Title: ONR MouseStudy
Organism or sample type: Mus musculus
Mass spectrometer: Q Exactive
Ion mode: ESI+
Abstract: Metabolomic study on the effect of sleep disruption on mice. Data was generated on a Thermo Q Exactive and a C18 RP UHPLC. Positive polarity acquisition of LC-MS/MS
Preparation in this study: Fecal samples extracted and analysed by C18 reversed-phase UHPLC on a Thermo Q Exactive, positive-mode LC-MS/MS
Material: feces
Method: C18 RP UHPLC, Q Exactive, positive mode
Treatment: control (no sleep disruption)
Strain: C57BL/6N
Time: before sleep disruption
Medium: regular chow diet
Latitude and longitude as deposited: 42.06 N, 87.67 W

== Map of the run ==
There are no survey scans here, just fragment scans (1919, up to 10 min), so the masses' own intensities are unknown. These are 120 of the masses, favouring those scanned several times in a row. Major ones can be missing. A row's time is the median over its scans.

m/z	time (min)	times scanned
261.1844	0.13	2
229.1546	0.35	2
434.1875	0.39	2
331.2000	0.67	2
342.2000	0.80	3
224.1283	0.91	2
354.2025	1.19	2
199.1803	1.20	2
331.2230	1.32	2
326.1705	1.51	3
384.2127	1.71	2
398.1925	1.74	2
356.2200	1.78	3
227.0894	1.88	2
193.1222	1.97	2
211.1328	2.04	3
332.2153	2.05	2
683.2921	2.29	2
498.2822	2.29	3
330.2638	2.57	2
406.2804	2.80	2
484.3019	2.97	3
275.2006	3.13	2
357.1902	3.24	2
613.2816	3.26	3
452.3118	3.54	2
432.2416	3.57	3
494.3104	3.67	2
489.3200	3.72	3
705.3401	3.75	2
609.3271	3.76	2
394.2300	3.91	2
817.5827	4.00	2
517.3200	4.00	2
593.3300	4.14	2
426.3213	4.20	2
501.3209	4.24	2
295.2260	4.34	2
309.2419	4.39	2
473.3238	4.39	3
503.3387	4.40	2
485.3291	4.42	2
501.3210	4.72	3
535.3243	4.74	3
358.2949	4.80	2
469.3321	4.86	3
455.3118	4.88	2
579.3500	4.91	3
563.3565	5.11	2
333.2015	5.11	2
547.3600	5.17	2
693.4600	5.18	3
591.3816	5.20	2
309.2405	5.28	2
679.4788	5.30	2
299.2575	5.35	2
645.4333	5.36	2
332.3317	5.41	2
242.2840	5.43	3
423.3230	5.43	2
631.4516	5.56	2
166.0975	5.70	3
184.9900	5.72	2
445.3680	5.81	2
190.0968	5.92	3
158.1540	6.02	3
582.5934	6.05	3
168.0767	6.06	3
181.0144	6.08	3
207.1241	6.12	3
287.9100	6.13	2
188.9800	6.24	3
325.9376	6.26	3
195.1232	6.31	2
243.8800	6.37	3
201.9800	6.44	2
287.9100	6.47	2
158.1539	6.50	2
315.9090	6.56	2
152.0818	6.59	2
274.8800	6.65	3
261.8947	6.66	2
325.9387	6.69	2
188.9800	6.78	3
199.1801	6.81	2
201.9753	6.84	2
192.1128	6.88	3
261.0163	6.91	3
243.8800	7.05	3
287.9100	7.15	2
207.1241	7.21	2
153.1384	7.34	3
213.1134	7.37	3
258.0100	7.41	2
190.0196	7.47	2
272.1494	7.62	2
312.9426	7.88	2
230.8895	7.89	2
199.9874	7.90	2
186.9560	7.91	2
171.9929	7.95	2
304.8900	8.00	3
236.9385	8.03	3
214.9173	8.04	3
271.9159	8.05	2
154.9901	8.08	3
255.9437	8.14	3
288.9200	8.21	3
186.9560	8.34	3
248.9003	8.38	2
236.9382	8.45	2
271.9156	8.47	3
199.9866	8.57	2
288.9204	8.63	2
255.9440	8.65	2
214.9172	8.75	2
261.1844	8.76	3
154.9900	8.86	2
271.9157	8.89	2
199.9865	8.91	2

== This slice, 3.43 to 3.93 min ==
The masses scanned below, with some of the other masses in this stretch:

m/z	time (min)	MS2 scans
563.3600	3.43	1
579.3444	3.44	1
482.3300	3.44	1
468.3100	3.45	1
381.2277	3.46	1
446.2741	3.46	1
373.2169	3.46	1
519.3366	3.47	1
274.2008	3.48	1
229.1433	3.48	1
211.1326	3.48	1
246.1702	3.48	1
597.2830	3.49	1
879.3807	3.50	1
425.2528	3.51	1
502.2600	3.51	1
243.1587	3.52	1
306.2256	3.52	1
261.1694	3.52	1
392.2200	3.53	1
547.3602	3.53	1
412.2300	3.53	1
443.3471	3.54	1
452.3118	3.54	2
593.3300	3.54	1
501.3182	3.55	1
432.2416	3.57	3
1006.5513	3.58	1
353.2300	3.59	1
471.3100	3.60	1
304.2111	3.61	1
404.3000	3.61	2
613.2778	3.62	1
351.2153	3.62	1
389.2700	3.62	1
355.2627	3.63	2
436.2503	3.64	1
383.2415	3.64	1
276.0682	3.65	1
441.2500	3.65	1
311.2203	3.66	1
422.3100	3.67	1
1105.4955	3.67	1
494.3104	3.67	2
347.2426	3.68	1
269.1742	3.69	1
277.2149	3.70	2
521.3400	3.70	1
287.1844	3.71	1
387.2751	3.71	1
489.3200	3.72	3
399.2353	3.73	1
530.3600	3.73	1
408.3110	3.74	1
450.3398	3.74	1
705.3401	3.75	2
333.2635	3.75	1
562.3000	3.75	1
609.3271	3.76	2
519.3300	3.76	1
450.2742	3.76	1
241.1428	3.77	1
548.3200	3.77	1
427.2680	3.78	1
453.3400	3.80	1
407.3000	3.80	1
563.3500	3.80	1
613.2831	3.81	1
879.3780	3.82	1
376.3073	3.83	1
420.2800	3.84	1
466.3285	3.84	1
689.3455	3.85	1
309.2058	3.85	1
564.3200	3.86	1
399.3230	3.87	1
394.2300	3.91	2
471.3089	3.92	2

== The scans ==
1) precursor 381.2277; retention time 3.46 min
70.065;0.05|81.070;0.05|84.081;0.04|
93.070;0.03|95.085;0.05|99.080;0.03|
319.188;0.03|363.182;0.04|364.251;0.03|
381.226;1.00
Low-mass fragments fit 95.085 C7H11+, 93.070 C7H9+, 84.081 C5H10N+, 81.070 C6H9+, 70.065 C4H8N+. Often a marker: 84.081 (lysine or pipecolate immonium), 70.065 (proline immonium); isomers are possible. Ranked ion formulas (unconfirmed): C22H29N4O2+ 0.17. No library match.

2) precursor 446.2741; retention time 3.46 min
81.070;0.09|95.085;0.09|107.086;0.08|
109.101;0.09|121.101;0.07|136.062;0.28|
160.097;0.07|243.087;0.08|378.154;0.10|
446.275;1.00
Low-mass fragments fit 109.101 C8H13+, 107.086 C8H11+, 95.085 C7H11+, 81.070 C6H9+. No formula scored well. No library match.

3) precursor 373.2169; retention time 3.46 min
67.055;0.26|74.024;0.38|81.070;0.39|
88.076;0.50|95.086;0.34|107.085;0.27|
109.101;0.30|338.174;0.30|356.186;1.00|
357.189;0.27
Low-mass fragments fit 109.101 C8H13+, 107.085 C8H11+, 95.086 C7H11+, 88.076 C4H10NO+, 81.070 C6H9+, 74.024 C2H4NO2+, 67.055 C5H7+. No formula scored well. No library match.

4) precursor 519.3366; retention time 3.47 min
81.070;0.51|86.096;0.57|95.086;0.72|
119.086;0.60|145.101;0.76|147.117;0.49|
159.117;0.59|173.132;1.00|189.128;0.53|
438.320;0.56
Low-mass fragments fit 173.132 C13H17+, 159.117 C12H15+, 147.117 C11H15+, 145.101 C11H13+, 119.086 C9H11+, 95.086 C7H11+, 86.096 C5H12N+, 81.070 C6H9+. Often a marker: 86.096 (leucine or isoleucine immonium); isomers are possible. No formula scored well. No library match.

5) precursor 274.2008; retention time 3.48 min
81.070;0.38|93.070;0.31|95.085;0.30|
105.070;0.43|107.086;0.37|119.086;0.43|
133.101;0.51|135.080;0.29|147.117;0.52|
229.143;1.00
Ion C14H28NO4+, likely [M+H]+ of C14H27NO4; structure open. Estimated probability 0.71.
Annotated peaks: m/z 81.070 C6H9+ (C8H19NO4 lost); m/z 93.070 C7H9+; m/z 95.085 C7H11+ (C7H17NO4 lost); m/z 105.070 C8H9+; m/z 107.086 C8H11+; m/z 119.086 C9H11+; m/z 135.080 C9H11O+; m/z 147.117 C11H15+; m/z 229.143 C12H21O4+ (C2H7N lost)

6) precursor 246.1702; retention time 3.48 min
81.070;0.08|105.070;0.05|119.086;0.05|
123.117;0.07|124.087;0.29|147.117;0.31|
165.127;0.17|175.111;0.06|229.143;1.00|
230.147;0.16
Tentatively the lipid FA 12:2;O2 (C12H20O4, [M+NH4]+). Estimated probability 0.57.
Annotated peaks: m/z 81.070 C6H9+ (C6H15NO4 lost); m/z 105.070 C8H9+; m/z 119.086 C9H11+; m/z 123.117 C9H15+ (C3H9NO4 lost); m/z 147.117 C11H15+; m/z 165.127 C11H17O+; m/z 175.111 C12H15O+; m/z 229.143 C12H21O4+ (NH3 lost)

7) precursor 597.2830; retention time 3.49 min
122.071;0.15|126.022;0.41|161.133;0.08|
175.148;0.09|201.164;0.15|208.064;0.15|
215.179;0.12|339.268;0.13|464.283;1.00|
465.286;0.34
[M+NH4]+ of C26H45NO9S2; probably Taurochenodeoxycholic acid 3-sulfate, CC(CCC(=O)NCCS(=O)(=O)O)C1CCC2C3C(O)CC4CC(OS(=O)(=O)O)CCC4(C)C3CCC12C or a near isomer. Estimated probability 0.90.
Annotated peaks: m/z 126.022 C2H8NO3S+; m/z 161.133 C12H17+; m/z 175.148 C13H19+; m/z 201.164 C15H21+; m/z 208.064 C7H14NO4S+; m/z 215.179 C16H23+; m/z 339.268 C24H35O+; m/z 464.283 C22H42NO9+ (C4H7NS2 lost)
Candidates for C26H45NO9S2 [M+NH4]+, with the chance of each: Taurochenodeoxycholic acid 3-sulfate, CC(CCC(=O)NCCS(=O)(=O)O)C1CCC2C3C(O)CC4CC(OS(=O)(=O)O)CCC4(C)C3CCC12C: 38%; Taurochenodeoxycholic acid 7-sulfate, CC(CCC(=O)NCCS(=O)(=O)O)C1CCC2C3C(OS(=O)(=O)O)CC4CC(O)CCC4(C)C3CCC12C: 12%; taurodeoxycholic acid 3-sulfate, CC(CCC(=O)NCCS(=O)(=O)O)C1CCC2C3CCC4CC(OS(=O)(=O)O)CCC4(C)C3CC(O)C12C: 9%; none of these: 41%

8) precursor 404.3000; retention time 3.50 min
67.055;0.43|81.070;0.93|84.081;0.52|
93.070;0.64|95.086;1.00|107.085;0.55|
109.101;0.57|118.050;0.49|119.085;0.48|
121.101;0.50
Tentative composition C21H42NO6+. This scan alone may not settle the call. Estimated probability 0.74.
Annotated peaks: m/z 67.055 C5H7+; m/z 81.070 C6H9+; m/z 93.070 C7H9+; m/z 95.086 C7H11+; m/z 107.085 C8H11+; m/z 109.101 C8H13+; m/z 119.085 C9H11+

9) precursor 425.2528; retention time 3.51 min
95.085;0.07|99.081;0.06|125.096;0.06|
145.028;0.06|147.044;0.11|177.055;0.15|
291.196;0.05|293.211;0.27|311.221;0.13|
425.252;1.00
Tentative composition C23H37O7+. This scan alone may not settle the call. Estimated probability 0.79.
Annotated peaks: m/z 95.085 C7H11+; m/z 99.081 C6H11O+; m/z 125.096 C8H13O+; m/z 145.028 C9H5O2+; m/z 147.044 C9H7O2+; m/z 177.055 C10H9O3+; m/z 291.196 C18H27O3+ (C5H10O4 lost); m/z 293.211 C18H29O3+ (C5H8O4 lost); m/z 311.221 C18H31O4+ (C5H6O3 lost); m/z 425.252 C23H37O7+ (precursor)

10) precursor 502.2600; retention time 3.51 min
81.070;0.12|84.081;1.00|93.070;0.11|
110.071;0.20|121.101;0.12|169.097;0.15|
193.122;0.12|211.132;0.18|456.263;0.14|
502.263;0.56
Low-mass fragments fit 93.070 C7H9+, 84.081 C5H10N+, 81.070 C6H9+. Often a marker: 84.081 (lysine or pipecolate immonium); isomers are possible. No formula scored well. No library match.

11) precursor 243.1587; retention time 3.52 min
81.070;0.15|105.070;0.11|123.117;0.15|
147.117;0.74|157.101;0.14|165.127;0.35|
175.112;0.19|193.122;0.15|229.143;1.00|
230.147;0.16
Tentatively the lipid FA 12:2;O2 methyl ester (C13H22O4, [M+H]+). Estimated probability 0.54.
Annotated peaks: m/z 81.070 C6H9+ (C7H14O4 lost); m/z 105.070 C8H9+; m/z 123.117 C9H15+ (C4H8O4 lost); m/z 147.117 C11H15+; m/z 157.101 C12H13+; m/z 165.127 C11H17O+ (C2H6O3 lost); m/z 175.112 C12H15O+; m/z 193.122 C12H17O2+; m/z 229.143 C12H21O4+ (CH2 lost)

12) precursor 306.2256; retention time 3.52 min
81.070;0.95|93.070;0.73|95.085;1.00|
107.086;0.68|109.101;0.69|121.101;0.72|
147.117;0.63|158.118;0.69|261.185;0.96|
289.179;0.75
Low-mass fragments fit 147.117 C11H15+, 109.101 C8H13+, 107.086 C8H11+, 95.085 C7H11+, 93.070 C7H9+, 81.070 C6H9+. No formula scored well. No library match.

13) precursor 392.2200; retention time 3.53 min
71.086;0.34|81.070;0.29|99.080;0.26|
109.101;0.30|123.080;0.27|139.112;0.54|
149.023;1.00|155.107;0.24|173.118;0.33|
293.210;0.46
Low-mass fragments fit 173.118 C9H17O3+, 109.101 C8H13+, 81.070 C6H9+, 71.086 C5H11+. Ranked ion formulas (unconfirmed): C18H35NO6P+ 0.10. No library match.

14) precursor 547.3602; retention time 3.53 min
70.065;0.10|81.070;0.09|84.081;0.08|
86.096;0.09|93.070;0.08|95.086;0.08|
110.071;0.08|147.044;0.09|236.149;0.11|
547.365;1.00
Low-mass fragments fit 95.086 C7H11+, 93.070 C7H9+, 86.096 C5H12N+, 84.081 C5H10N+, 81.070 C6H9+, 70.065 C4H8N+. Often a marker: 86.096 (leucine or isoleucine immonium), 84.081 (lysine or pipecolate immonium), 70.065 (proline immonium); isomers are possible. No formula scored well. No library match.

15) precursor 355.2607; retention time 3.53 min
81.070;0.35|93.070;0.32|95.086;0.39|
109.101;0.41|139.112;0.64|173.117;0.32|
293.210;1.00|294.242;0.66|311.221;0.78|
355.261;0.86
Low-mass fragments fit 109.101 C8H13+, 95.086 C7H11+, 93.070 C7H9+, 81.070 C6H9+. Ranked ion formulas (unconfirmed): C19H35N2O4+ 0.12. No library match.

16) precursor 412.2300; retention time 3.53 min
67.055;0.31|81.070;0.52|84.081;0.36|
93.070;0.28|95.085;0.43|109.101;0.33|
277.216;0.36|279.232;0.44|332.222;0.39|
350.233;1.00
Low-mass fragments fit 109.101 C8H13+, 95.085 C7H11+, 93.070 C7H9+, 84.081 C5H10N+, 81.070 C6H9+, 67.055 C5H7+. Often a marker: 84.081 (lysine or pipecolate immonium); isomers are possible. Ranked ion formulas (unconfirmed): C21H34NO7+ 0.20. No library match.

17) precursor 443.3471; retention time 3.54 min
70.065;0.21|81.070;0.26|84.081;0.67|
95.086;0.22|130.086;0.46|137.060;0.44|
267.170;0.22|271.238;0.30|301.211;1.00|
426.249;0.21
Tentative composition C24H47N2O5+. This ion alone may not settle the call. Estimated probability 0.62.
Annotated peaks: m/z 70.065 C4H8N+; m/z 81.070 C6H9+; m/z 84.081 C5H10N+; m/z 95.086 C7H11+; m/z 130.086 C6H12NO2+; m/z 137.060 C8H9O2+; m/z 271.238 C15H31N2O2+ (C9H16O3 lost); m/z 301.211 C15H29N2O4+ (C9H18O lost)

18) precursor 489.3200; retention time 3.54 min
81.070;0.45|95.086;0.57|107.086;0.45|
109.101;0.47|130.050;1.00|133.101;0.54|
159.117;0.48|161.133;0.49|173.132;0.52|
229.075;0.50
Low-mass fragments fit 173.132 C13H17+, 161.133 C12H17+, 159.117 C12H15+, 130.050 C5H8NO3+, 109.101 C8H13+, 107.086 C8H11+, 95.086 C7H11+, 81.070 C6H9+. No formula scored well. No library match.

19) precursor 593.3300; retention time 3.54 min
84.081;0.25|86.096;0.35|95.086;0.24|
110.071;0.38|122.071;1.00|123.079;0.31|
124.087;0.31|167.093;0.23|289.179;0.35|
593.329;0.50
Low-mass fragments fit 95.086 C7H11+, 86.096 C5H12N+, 84.081 C5H10N+. Often a marker: 86.096 (leucine or isoleucine immonium), 84.081 (lysine or pipecolate immonium); isomers are possible. No formula scored well. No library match.

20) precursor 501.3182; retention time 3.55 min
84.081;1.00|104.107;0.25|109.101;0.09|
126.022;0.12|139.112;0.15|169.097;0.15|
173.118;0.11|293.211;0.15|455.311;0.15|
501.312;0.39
Neutral losses: CH2O2 to 455.311. Ranked ion formulas (unconfirmed): C25H45N2O8+ 0.66. Top candidate: [M+H]+ of C25H44N2O8. Assuming C25H45N2O8+: peaks explained: 455.311 C24H43N2O6+, 293.211 C18H29O3+, 173.118 C9H17O3+, 169.097 C8H13N2O2+, 139.112 C9H15O+, 109.101 C8H13+, 104.107 C5H14NO+, 84.081 C5H10N+. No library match.

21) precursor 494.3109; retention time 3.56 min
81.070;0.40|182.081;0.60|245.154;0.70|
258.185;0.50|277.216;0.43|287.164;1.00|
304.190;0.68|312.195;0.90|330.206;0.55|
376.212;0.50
Ion C27H44NO7+, likely [M+H]+ of C27H43NO7; structure open. Estimated probability 0.87.
Annotated peaks: m/z 81.070 C6H9+; m/z 182.081 C9H12NO3+; m/z 245.154 C16H21O2+; m/z 258.185 C17H24NO+; m/z 277.216 C18H29O2+; m/z 287.164 C18H23O3+; m/z 304.190 C18H26NO3+ (C9H18O4 lost); m/z 312.195 C17H28O5+•; m/z 330.206 C20H28NO3+ (C7H16O4 lost); m/z 376.212 C21H30NO5+ (C6H14O2 lost)

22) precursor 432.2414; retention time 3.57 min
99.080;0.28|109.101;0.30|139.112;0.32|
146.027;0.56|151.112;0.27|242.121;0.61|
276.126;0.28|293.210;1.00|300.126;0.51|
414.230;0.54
Tentative composition C21H38NO6S+. This scan alone may not settle the call. Estimated probability 0.57.
Annotated peaks: m/z 99.080 C6H11O+; m/z 109.101 C8H13+; m/z 139.112 C9H15O+; m/z 146.027 C5H8NO2S+; m/z 151.112 C10H15O+; m/z 242.121 C12H20NO2S+ (C9H18O4 lost); m/z 276.126 C12H22NO4S+ (C9H16O2 lost); m/z 293.210 C18H29O3+ (C3H9NO3S lost); m/z 300.126 C14H22NO4S+ (C7H16O2 lost); m/z 414.230 C21H36NO5S+ (H2O lost)

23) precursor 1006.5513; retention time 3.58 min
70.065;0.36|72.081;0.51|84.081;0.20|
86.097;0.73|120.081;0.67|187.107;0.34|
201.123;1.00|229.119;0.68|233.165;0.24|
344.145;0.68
Ion C47H76N9O15+, likely [M+H]+ of C47H75N9O15; structure open. Estimated probability 0.71.
Annotated peaks: m/z 70.065 C4H8N+; m/z 72.081 C4H10N+; m/z 84.081 C5H10N+; m/z 86.097 C5H12N+; m/z 120.081 C8H10N+; m/z 187.107 C8H15N2O3+; m/z 201.123 C9H17N2O3+; m/z 233.165 C14H21N2O+

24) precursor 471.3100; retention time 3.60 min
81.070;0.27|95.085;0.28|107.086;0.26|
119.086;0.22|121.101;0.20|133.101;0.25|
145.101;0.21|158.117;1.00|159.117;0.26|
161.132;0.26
Low-mass fragments fit 161.132 C12H17+, 159.117 C12H15+, 145.101 C11H13+, 119.086 C9H11+, 107.086 C8H11+, 95.085 C7H11+, 81.070 C6H9+. No formula scored well. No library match.

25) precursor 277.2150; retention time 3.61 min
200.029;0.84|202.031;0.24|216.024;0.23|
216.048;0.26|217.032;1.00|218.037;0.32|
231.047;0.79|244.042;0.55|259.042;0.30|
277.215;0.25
Tentative composition C18H29O2+. Some main peaks are unassigned, so the spectrum may be mixed.

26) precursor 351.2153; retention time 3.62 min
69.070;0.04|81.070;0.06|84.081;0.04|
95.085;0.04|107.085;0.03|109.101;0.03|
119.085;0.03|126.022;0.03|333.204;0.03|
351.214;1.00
Neutral losses: H2O to 333.204. Low-mass fragments fit 119.085 C9H11+, 109.101 C8H13+, 107.085 C8H11+, 95.085 C7H11+, 84.081 C5H10N+, 81.070 C6H9+, 69.070 C5H9+. Often a marker: 84.081 (lysine or pipecolate immonium); isomers are possible. No formula scored well. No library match.

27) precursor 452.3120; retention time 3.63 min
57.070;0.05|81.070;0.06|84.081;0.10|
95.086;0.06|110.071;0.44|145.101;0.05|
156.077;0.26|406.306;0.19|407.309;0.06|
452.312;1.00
Tentative composition C24H42N3O5+. Estimated probability 0.69.
Annotated peaks: m/z 57.070 C4H9+; m/z 81.070 C6H9+; m/z 84.081 C5H10N+; m/z 95.086 C7H11+; m/z 110.071 C5H8N3+; m/z 145.101 C11H13+; m/z 156.077 C6H10N3O2+; m/z 406.306 C23H40N3O3+ (CH2O2 lost); m/z 452.312 C24H42N3O5+ (precursor)

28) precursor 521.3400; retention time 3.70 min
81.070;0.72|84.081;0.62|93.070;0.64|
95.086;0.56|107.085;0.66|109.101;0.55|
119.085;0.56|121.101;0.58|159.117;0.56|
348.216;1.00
Low-mass fragments fit 159.117 C12H15+, 119.085 C9H11+, 109.101 C8H13+, 107.085 C8H11+, 95.086 C7H11+, 93.070 C7H9+, 84.081 C5H10N+, 81.070 C6H9+. Often a marker: 84.081 (lysine or pipecolate immonium); isomers are possible. Ranked ion formulas (unconfirmed): C29H49N2O4S+ 0.28. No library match.

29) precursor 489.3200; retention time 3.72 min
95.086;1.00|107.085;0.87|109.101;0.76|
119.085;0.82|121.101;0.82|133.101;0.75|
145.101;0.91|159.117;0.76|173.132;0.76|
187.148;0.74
Low-mass fragments fit 173.132 C13H17+, 159.117 C12H15+, 145.101 C11H13+, 119.085 C9H11+, 109.101 C8H13+, 107.085 C8H11+, 95.086 C7H11+. No formula scored well. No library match.

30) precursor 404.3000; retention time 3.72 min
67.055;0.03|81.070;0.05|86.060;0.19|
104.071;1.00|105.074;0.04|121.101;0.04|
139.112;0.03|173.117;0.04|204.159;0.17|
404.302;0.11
Tentative composition C21H42NO6+. This scan alone may not settle the call. Estimated probability 0.68.
Annotated peaks: m/z 81.070 C6H9+; m/z 86.060 C4H8NO+; m/z 104.071 C4H10NO2+; m/z 204.159 C10H22NO3+; m/z 404.302 C21H42NO6+ (precursor)

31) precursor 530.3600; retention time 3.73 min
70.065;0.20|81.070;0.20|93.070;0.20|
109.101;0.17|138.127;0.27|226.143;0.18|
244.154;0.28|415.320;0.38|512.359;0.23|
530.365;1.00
Low-mass fragments fit 138.127 C9H16N+, 109.101 C8H13+, 93.070 C7H9+, 81.070 C6H9+, 70.065 C4H8N+. Often a marker: 70.065 (proline immonium); isomers are possible. Ranked ion formulas (unconfirmed): C28H53NO6P+ 0.37. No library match.

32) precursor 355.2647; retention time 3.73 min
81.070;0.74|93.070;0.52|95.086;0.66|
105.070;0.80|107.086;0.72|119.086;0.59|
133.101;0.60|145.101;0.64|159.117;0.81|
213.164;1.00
The ion is best explained as C24H35O2+.
Annotated peaks: m/z 81.070 C6H9+; m/z 93.070 C7H9+; m/z 95.086 C7H11+; m/z 105.070 C8H9+; m/z 107.086 C8H11+; m/z 119.086 C9H11+; m/z 145.101 C11H13+; m/z 159.117 C12H15+ (C12H20O2 lost); m/z 213.164 C16H21+ (C8H14O2 lost)

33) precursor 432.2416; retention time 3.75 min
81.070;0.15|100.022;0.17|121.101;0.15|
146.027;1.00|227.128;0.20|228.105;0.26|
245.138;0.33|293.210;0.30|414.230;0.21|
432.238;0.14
Ion C21H38NO6S+, likely [M+H]+ of C21H37NO6S; structure open. Estimated probability 0.78.
Annotated peaks: m/z 81.070 C6H9+; m/z 100.022 C4H6NS+; m/z 146.027 C5H8NO2S+; m/z 227.128 C12H19O4+; m/z 228.105 C11H18NO2S+; m/z 245.138 C12H21O5+ (C9H17NOS lost); m/z 293.210 C18H29O3+ (C3H9NO3S lost); m/z 414.230 C21H36NO5S+ (H2O lost); m/z 432.238 C21H38NO6S+ (precursor)

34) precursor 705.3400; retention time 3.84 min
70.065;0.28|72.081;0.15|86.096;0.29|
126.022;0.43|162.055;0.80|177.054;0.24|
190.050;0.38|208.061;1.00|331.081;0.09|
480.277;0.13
Low-mass fragments fit 86.096 C5H12N+, 72.081 C4H10N+, 70.065 C4H8N+. Often a marker: 86.096 (leucine or isoleucine immonium), 70.065 (proline immonium); isomers are possible. No formula scored well. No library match.

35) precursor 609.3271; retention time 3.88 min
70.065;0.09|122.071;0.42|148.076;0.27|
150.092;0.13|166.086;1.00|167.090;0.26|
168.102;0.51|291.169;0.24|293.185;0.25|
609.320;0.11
The ion is C33H45N4O7+. This scan alone may not settle the call. Estimated probability 0.94.
Annotated peaks: m/z 70.065 C4H8N+; m/z 122.071 C6H8N3+; m/z 148.076 C9H10NO+; m/z 150.092 C9H12NO+; m/z 166.086 C9H12NO2+; m/z 168.102 C9H14NO2+; m/z 291.169 C16H23N2O3+; m/z 293.185 C16H25N2O3+

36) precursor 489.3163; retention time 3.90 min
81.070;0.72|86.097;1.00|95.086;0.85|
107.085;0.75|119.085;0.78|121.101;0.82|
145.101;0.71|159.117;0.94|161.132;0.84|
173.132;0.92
Ranked ion formulas (unconfirmed): C24H45N2O8+ 0.59. Top candidate: [M+H]+ of C24H44N2O8. Assuming C24H45N2O8+: fragments: 173.132 C13H17+, 161.132 C12H17+, 159.117 C12H15+, 145.101 C11H13+, 119.085 C9H11+, 107.085 C8H11+, 95.086 C7H11+, 86.097 C5H12N+, 81.070 C6H9+. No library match.

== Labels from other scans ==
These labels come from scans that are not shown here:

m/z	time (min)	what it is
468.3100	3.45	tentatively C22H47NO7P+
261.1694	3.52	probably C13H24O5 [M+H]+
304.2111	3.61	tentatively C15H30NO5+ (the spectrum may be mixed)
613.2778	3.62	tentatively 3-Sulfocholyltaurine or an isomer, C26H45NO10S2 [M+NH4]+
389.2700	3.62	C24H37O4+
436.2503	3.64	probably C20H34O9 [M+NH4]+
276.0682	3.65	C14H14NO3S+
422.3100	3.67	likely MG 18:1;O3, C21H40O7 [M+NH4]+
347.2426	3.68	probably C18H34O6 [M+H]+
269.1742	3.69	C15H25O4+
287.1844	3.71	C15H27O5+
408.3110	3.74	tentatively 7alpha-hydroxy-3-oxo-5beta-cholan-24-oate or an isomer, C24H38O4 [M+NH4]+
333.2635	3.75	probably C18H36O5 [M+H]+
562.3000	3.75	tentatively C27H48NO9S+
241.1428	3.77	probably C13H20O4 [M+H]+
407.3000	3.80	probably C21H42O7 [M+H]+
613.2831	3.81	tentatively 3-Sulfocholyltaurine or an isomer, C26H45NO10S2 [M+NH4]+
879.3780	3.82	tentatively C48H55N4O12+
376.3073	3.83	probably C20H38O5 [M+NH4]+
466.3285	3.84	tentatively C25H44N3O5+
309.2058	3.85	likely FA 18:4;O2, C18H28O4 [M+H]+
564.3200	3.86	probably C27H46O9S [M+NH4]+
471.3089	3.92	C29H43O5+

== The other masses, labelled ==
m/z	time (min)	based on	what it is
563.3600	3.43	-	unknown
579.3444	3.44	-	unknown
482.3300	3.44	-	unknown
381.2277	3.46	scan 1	unknown
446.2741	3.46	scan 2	unknown
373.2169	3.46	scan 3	unknown
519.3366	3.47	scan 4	unknown
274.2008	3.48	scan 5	probably C14H27NO4 [M+H]+
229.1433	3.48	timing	probably [M+H]+ of the molecule that gives 246.1702 (tentatively FA 12:2;O2)
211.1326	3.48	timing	probably [M+H-H2O]+ of the molecule that gives 246.1702 (tentatively FA 12:2;O2)
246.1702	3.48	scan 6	tentatively FA 12:2;O2, C12H20O4 [M+NH4]+
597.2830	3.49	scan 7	likely Taurochenodeoxycholic acid 3-sulfate or an isomer, C26H45NO9S2 [M+NH4]+
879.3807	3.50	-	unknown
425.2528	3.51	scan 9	tentatively C23H37O7+
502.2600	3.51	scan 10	unknown
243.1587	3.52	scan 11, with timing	tentatively FA 12:2;O2 methyl ester, C13H22O4 [M+H]+, though it may just be [M+H-H2O]+ of the molecule that gives 261.1694 (C13H24O5)
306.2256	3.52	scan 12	unknown
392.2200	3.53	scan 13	unknown
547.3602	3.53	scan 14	unknown
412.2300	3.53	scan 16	unknown
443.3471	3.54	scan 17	tentatively C24H47N2O5+
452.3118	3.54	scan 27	tentatively C24H42N3O5+
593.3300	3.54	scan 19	unknown
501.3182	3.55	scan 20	unknown
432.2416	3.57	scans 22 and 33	probably C21H37NO6S [M+H]+
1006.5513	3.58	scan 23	probably C47H75N9O15 [M+H]+
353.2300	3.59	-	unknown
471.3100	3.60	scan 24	unknown
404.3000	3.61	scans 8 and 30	tentatively C21H42NO6+
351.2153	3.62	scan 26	unknown
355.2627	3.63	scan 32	C24H35O2+
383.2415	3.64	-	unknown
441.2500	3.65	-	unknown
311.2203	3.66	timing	probably [M+H-2H2O]+ of the molecule that gives 347.2426 (C18H34O6)
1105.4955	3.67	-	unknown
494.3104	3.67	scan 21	probably C27H43NO7 [M+H]+
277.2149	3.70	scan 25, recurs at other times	tentatively C18H29O2+ (the spectrum may be mixed) (perhaps background, or a peak's tail)
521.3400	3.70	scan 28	unknown
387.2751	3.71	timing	probably [M+H-H2O]+ of the molecule that gives 422.3100 (likely MG 18:1;O3)
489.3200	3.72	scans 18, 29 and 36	unknown
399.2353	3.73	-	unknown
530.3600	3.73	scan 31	unknown
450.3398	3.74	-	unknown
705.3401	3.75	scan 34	unknown
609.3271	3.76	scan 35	probably C33H45N4O7+
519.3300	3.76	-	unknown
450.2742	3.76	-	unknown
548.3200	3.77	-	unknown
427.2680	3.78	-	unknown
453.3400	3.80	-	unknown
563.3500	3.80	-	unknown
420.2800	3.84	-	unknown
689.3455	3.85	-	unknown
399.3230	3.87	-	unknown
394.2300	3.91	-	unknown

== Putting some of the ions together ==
- At 3.48 min, 3 masses probably come from one molecule, tentatively FA 12:2;O2 (C12H20O4): 246.1702 [M+NH4]+, 229.1433 [M+H]+ and 211.1326 [M+H-H2O]+.
- At 3.67 min, 2 masses probably come from one molecule, likely MG 18:1;O3 (C21H40O7): 422.3100 [M+NH4]+ and 387.2751 [M+H-H2O]+.
- At 3.68 min, 2 masses probably come from one molecule, C18H34O6: 347.2426 [M+H]+ and 311.2203 [M+H-2H2O]+.